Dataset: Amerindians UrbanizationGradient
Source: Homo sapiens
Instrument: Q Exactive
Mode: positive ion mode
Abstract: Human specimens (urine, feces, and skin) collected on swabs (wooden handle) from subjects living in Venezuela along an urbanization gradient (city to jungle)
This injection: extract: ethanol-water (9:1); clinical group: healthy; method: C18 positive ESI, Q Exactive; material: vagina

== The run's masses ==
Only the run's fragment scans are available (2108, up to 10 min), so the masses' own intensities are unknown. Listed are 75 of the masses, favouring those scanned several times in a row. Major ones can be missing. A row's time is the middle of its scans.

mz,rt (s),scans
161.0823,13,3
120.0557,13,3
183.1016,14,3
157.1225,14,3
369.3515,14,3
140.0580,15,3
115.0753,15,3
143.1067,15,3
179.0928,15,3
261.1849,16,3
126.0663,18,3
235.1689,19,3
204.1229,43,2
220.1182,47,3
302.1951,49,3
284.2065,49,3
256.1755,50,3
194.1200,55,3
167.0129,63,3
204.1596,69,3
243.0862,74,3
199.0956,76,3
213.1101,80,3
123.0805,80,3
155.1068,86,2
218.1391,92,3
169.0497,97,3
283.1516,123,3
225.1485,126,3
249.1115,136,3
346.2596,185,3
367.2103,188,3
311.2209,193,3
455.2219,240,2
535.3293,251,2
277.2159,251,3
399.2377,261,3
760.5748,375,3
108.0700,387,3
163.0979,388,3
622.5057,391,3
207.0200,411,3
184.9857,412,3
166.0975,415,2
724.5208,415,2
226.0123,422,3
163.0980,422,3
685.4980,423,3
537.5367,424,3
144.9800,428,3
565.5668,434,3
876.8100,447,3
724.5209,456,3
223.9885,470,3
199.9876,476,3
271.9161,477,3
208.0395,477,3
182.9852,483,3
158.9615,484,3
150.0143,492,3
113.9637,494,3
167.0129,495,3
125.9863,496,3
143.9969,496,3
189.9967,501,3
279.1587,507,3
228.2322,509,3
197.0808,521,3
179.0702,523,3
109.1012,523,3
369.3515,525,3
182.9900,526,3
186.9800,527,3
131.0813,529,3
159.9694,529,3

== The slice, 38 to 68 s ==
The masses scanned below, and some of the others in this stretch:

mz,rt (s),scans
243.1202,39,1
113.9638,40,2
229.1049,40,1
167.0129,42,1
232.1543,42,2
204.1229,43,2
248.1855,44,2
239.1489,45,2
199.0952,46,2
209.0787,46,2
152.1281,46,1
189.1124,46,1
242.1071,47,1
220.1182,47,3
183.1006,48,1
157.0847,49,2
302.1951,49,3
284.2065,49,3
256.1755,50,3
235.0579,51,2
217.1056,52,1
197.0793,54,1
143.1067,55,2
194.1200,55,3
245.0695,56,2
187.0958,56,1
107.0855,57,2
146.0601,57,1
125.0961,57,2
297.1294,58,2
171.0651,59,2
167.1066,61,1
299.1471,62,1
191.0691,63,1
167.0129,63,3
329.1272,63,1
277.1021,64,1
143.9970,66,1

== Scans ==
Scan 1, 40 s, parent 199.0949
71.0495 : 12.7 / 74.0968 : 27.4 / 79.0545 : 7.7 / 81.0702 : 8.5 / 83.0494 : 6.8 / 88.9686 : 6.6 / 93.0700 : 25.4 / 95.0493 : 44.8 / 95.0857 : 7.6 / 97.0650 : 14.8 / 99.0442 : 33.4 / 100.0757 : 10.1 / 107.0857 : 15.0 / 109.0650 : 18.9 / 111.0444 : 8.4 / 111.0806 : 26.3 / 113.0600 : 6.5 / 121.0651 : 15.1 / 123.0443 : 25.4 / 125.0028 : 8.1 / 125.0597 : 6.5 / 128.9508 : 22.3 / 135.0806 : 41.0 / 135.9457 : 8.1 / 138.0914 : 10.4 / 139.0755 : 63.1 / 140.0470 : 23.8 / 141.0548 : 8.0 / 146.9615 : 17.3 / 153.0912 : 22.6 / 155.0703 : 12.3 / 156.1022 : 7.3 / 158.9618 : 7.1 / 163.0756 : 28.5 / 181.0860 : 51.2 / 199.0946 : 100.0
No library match. Formula: undetermined. Fragments with one fitting formula: 141.0548 C7H9O3+, 138.0914 C8H12NO+, 135.0806 C9H11O+, 125.0597 C7H9O2+, 123.0443 C7H7O2+, 121.0651 C8H9O+, 113.0600 C6H9O2+, 111.0806 C7H11O+, 111.0444 C6H7O2+, 109.0650 C7H9O+, 107.0857 C8H11+, 99.0442 C5H7O2+, 97.0650 C6H9O+, 95.0857 C7H11+, 95.0493 C6H7O+, 93.0700 C7H9+, 83.0494 C5H7O+, 81.0702 C6H9+, 79.0545 C6H7+, 71.0495 C4H7O+.

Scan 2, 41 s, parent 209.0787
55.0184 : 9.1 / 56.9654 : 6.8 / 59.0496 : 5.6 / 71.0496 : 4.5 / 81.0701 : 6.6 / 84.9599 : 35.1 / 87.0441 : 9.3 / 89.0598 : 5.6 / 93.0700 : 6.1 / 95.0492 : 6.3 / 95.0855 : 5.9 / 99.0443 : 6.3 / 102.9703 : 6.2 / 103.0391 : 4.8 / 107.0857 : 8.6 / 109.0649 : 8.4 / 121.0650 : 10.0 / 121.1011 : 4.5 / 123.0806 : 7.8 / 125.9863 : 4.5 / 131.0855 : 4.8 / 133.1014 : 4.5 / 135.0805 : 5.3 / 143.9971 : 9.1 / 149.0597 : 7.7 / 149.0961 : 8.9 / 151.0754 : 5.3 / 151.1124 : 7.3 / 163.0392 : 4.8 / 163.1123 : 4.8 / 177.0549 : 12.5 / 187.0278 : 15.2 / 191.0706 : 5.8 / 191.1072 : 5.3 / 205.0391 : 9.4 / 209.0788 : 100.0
The ion is C9H14NaO4+. Another ion of the same compound would help confirm this.

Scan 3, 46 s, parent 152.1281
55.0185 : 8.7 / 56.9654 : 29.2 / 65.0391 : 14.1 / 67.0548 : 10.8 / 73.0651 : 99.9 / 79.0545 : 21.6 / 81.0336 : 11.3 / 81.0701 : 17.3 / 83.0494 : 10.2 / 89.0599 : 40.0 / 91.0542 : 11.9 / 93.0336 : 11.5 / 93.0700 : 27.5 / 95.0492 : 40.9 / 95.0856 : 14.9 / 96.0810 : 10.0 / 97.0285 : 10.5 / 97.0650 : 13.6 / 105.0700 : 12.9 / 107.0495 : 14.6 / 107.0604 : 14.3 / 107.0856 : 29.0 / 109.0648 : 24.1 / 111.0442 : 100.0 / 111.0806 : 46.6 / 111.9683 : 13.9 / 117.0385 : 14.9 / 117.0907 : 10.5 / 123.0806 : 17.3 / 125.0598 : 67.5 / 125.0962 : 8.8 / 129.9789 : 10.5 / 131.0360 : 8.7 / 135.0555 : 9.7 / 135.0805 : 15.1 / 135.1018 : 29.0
The ion is C6H18NO3+. Some main peaks are unassigned, so the spectrum may be mixed.

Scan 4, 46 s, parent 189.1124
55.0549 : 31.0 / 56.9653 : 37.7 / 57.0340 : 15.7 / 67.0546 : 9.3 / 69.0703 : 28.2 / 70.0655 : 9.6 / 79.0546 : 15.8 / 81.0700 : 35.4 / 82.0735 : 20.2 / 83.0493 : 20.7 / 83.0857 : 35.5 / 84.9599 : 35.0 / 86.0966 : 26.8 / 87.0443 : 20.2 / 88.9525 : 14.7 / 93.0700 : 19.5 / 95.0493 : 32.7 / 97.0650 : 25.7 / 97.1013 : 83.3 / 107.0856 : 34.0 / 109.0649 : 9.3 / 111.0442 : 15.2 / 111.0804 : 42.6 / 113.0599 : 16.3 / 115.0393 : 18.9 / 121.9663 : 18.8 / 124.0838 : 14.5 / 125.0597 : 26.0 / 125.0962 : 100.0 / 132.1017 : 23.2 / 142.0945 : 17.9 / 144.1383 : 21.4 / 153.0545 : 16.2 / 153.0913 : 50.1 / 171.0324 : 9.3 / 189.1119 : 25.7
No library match. Formula: undetermined. Neutral losses: 2 H2O to 153.0913. Fragments with one fitting formula: 115.0393 C5H7O3+, 113.0599 C6H9O2+, 111.0804 C7H11O+, 97.1013 C7H13+, 97.0650 C6H9O+, 87.0443 C4H7O2+, 86.0966 C5H12N+, 83.0857 C6H11+, 83.0493 C5H7O+, 81.0700 C6H9+, 70.0655 C4H8N+, 69.0703 C5H9+, 67.0546 C5H7+, 57.0340 C3H5O+, 55.0549 C4H7+. Possible markers: 86.0966 (leucine or isoleucine immonium).

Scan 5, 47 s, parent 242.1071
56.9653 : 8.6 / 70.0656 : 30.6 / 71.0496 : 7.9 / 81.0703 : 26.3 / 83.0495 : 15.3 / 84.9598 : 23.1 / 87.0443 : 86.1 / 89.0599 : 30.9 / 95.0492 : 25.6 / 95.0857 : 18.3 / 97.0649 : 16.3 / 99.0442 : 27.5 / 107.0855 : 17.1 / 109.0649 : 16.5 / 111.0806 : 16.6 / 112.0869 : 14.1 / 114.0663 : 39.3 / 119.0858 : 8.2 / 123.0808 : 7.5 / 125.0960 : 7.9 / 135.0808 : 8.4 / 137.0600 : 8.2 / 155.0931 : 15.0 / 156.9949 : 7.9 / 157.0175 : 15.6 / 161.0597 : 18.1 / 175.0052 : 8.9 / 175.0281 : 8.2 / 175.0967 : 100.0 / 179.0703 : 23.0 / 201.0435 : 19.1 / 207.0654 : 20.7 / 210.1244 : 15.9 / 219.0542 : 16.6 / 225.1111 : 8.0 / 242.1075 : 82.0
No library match. Formula: undetermined. Fragments with one fitting formula: 135.0808 C9H11O+, 119.0858 C9H11+, 114.0663 C4H8N3O+, 112.0869 C5H10N3+, 111.0806 C7H11O+, 109.0649 C7H9O+, 107.0855 C8H11+, 97.0649 C6H9O+, 95.0857 C7H11+, 95.0492 C6H7O+, 89.0599 C4H9O2+, 83.0495 C5H7O+, 81.0703 C6H9+, 71.0496 C4H7O+, 70.0656 C4H8N+. Possible markers: 89.0599 (polyethylene glycol unit), 70.0656 (proline immonium).

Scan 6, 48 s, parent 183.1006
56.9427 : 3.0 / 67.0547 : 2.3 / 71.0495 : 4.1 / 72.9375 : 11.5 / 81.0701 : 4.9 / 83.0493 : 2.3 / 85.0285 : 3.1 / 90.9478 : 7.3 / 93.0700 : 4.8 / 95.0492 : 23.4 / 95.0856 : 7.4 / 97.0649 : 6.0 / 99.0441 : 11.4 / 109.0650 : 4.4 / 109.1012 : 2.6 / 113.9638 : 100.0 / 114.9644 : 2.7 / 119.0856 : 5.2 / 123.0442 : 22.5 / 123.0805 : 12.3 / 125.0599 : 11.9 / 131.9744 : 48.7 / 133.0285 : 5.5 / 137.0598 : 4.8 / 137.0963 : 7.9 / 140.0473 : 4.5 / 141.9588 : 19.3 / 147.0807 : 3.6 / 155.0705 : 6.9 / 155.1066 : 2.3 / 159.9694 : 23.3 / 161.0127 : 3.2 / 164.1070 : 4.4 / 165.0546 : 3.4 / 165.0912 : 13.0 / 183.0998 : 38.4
The ion is C10H15O3+. This scan alone may not settle the call. Some main peaks are unassigned, so the spectrum may be mixed.

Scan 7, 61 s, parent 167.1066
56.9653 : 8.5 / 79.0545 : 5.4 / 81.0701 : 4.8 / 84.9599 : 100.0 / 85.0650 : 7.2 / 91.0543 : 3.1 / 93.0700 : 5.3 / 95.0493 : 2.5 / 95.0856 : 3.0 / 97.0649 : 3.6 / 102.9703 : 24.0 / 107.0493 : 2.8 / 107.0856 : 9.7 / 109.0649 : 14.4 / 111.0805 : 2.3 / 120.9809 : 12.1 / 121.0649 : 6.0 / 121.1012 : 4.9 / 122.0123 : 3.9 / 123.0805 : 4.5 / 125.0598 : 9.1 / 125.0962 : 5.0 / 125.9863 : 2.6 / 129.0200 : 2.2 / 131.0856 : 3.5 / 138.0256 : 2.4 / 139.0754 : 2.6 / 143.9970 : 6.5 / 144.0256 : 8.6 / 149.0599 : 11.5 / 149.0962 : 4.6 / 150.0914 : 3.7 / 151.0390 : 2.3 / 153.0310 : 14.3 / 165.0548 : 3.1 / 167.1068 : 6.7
Ion C10H15O2+, likely [M+H]+ of C10H14O2; structure open. Some main peaks are unassigned, so the spectrum may be mixed.

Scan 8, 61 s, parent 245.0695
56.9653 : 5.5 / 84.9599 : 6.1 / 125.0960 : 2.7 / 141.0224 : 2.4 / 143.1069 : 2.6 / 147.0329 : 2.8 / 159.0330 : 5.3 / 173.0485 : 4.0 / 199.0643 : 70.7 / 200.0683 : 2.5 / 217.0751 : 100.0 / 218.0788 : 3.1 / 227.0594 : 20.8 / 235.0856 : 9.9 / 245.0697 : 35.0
Likely metal adduct ion.

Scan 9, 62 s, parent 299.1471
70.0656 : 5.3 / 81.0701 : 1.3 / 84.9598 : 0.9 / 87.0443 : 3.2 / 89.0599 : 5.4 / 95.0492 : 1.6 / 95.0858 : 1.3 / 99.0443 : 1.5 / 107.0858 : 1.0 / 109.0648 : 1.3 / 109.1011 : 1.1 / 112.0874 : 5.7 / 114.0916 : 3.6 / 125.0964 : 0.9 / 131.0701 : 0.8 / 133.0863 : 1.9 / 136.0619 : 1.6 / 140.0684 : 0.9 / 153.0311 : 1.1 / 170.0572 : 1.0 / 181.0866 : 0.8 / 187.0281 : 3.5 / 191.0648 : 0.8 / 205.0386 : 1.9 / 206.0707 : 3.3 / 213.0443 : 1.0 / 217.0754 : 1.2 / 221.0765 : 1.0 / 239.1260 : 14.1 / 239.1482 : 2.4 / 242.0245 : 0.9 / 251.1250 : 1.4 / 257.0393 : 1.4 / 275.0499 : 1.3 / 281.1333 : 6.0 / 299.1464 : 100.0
Tentative composition C11H19N6O4+. This scan alone may not settle the call.
Peak formulas, by exact mass: m/z 70.0656 C4H8N+ | m/z 81.0701 C6H9+ | m/z 87.0443 C4H7O2+ | m/z 89.0599 C4H9O2+ | m/z 95.0492 C6H7O+ | m/z 95.0858 C7H11+ | m/z 99.0443 C5H7O2+ | m/z 109.0648 C7H9O+ | m/z 112.0874 C5H10N3+ | m/z 114.0916 C6H12NO+ | m/z 131.0701 C6H11O3+ | m/z 136.0619 C5H6N5+ | m/z 239.1260 C9H15N6O2+ loss of C2H4O2 | m/z 251.1250 C10H15N6O2+ loss of CH4O2 | m/z 299.1464 C11H19N6O4+ precursor

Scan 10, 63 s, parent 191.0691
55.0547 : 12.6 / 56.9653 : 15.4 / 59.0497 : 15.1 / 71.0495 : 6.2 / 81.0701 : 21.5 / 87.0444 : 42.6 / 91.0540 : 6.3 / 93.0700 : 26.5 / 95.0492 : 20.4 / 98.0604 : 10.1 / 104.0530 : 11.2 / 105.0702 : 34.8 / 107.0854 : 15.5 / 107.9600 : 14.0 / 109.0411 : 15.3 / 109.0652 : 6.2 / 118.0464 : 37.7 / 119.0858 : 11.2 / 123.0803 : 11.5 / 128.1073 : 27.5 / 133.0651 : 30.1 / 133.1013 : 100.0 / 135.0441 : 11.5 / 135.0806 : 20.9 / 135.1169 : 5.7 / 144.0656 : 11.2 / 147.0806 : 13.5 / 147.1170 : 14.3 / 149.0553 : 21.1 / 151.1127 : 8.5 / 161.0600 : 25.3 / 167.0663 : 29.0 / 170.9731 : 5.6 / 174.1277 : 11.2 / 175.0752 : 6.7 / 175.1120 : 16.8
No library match. Formula: undetermined. Neutral losses: CO2 to 147.0806. Fragments with one fitting formula: 135.0806 C9H11O+, 128.1073 C7H14NO+, 119.0858 C9H11+, 109.0652 C7H9O+, 107.0854 C8H11+, 105.0702 C8H9+, 98.0604 C5H8NO+, 95.0492 C6H7O+, 93.0700 C7H9+, 91.0540 C7H7+, 87.0444 C4H7O2+, 81.0701 C6H9+, 71.0495 C4H7O+, 59.0497 C3H7O+, 55.0547 C4H7+.

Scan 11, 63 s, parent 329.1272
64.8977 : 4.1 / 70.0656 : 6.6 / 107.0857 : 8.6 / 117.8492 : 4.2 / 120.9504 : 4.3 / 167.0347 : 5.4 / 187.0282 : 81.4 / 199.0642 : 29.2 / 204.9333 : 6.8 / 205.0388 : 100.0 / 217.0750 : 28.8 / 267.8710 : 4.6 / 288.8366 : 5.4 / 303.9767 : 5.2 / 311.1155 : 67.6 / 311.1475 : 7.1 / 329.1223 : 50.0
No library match. Formula: undetermined. Fragments with one fitting formula: 107.0857 C8H11+, 70.0656 C4H8N+.

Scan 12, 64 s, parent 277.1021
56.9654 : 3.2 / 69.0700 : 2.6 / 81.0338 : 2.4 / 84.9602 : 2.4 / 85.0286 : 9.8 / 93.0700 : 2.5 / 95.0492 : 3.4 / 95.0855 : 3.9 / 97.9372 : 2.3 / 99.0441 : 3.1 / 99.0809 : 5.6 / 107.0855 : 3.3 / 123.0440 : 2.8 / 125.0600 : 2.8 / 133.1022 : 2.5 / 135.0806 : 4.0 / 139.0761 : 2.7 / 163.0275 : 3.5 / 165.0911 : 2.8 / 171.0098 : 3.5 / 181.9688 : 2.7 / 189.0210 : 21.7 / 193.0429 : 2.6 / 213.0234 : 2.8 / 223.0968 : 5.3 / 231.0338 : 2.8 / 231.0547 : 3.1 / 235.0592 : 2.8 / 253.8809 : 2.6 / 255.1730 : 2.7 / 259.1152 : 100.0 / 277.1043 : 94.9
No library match. Formula: undetermined. Fragments with one fitting formula: 99.0809 C6H11O+, 85.0286 C4H5O2+.

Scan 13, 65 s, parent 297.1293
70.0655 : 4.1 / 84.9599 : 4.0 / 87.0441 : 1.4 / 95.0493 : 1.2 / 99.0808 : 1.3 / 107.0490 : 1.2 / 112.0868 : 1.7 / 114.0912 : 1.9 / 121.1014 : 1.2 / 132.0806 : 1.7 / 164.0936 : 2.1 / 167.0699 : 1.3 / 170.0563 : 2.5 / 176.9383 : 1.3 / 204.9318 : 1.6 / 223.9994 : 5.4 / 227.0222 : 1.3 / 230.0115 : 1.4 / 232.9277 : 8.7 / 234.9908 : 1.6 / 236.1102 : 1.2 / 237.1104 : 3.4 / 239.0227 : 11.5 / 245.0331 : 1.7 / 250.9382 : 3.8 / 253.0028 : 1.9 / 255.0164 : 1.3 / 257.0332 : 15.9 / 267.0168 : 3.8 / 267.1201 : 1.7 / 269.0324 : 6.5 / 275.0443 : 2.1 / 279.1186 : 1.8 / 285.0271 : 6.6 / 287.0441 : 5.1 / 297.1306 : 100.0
Likely inorganic or metal-containing ion. This scan alone may not settle the call.

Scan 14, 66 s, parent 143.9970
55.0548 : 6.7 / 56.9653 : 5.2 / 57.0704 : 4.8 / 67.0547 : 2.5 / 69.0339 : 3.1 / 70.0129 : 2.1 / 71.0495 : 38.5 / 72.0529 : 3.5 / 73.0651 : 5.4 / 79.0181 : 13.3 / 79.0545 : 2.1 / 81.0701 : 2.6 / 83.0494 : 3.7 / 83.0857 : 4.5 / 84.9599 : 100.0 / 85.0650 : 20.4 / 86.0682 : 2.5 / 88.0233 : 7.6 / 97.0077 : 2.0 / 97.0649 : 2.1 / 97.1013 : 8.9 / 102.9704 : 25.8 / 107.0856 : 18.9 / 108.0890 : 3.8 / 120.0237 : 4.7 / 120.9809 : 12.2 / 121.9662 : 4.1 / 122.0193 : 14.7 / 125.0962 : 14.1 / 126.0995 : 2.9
Probably not a sample metabolite as such: calcium adduct ion, CaC3H6NO3+.

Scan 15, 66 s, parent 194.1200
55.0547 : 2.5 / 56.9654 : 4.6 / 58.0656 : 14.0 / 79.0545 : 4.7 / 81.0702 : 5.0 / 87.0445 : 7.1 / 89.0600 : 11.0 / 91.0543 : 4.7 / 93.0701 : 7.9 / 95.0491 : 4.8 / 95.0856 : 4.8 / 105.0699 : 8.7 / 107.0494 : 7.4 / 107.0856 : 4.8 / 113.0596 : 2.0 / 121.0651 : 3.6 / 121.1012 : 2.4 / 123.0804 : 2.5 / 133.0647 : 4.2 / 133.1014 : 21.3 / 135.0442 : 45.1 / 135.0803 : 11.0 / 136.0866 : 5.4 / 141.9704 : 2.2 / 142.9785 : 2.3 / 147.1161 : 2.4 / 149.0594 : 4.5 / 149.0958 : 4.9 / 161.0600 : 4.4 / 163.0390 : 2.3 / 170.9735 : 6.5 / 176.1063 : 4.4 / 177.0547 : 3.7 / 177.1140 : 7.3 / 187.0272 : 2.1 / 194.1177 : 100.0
Ion C11H16NO2+, likely [M+H]+ of C11H15NO2; structure open.
Peak formulas, by exact mass: m/z 55.0547 C4H7+ | m/z 58.0656 C3H8N+ | m/z 79.0545 C6H7+ | m/z 81.0702 C6H9+ | m/z 87.0445 C4H7O2+ | m/z 91.0543 C7H7+ | m/z 93.0701 C7H9+ | m/z 95.0491 C6H7O+ loss of C5H9NO | m/z 95.0856 C7H11+ loss of C4H5NO2 | m/z 105.0699 C8H9+ loss of C3H7NO2 | m/z 107.0494 C7H7O+ loss of C4H9NO | m/z 107.0856 C8H11+ loss of C3H5NO2 | m/z 113.0596 C6H9O2+ loss of C5H7N | m/z 121.0651 C8H9O+ loss of C3H7NO | m/z 133.0647 C9H9O+ loss of C2H7NO | m/z 135.0442 C8H7O2+ loss of C3H9N | m/z 135.0803 C9H11O+ loss of C2H5NO | m/z 149.0594 C9H9O2+ loss of C2H7N | m/z 149.0958 C10H13O+ loss of CH3NO | m/z 176.1063 C11H14NO+ loss of H2O | m/z 194.1177 C11H16NO2+ precursor

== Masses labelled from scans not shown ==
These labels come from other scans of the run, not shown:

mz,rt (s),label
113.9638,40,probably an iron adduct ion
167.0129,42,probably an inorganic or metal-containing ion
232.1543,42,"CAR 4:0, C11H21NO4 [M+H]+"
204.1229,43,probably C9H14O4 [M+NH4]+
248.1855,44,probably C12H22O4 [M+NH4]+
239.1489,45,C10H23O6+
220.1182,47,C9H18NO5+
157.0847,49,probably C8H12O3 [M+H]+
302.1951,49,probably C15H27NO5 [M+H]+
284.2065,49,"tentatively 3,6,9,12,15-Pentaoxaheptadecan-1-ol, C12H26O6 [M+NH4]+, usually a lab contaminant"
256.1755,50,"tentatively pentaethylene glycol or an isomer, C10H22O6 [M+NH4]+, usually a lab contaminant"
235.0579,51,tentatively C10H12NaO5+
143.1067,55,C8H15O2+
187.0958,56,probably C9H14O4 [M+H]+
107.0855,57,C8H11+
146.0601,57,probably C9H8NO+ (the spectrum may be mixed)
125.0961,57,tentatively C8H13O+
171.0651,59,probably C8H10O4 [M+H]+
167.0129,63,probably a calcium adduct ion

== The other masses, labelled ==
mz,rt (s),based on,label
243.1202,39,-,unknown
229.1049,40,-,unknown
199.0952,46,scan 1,unknown
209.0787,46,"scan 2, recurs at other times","probably C9H14NaO4+ (perhaps background, or a peak's tail)"
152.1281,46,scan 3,probably C6H18NO3+ (the spectrum may be mixed)
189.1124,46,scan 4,unknown
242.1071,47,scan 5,unknown
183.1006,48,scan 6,probably C10H15O3+ (the spectrum may be mixed)
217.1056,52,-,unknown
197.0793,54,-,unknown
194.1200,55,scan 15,probably C11H15NO2 [M+H]+
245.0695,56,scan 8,probably a metal adduct ion
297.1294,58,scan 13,probably an inorganic or metal-containing ion
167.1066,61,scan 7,probably C10H14O2 [M+H]+ (the spectrum may be mixed)
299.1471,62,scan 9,tentatively C11H19N6O4+
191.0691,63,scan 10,unknown
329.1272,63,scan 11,unknown
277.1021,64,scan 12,unknown
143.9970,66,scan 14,probably a calcium adduct ion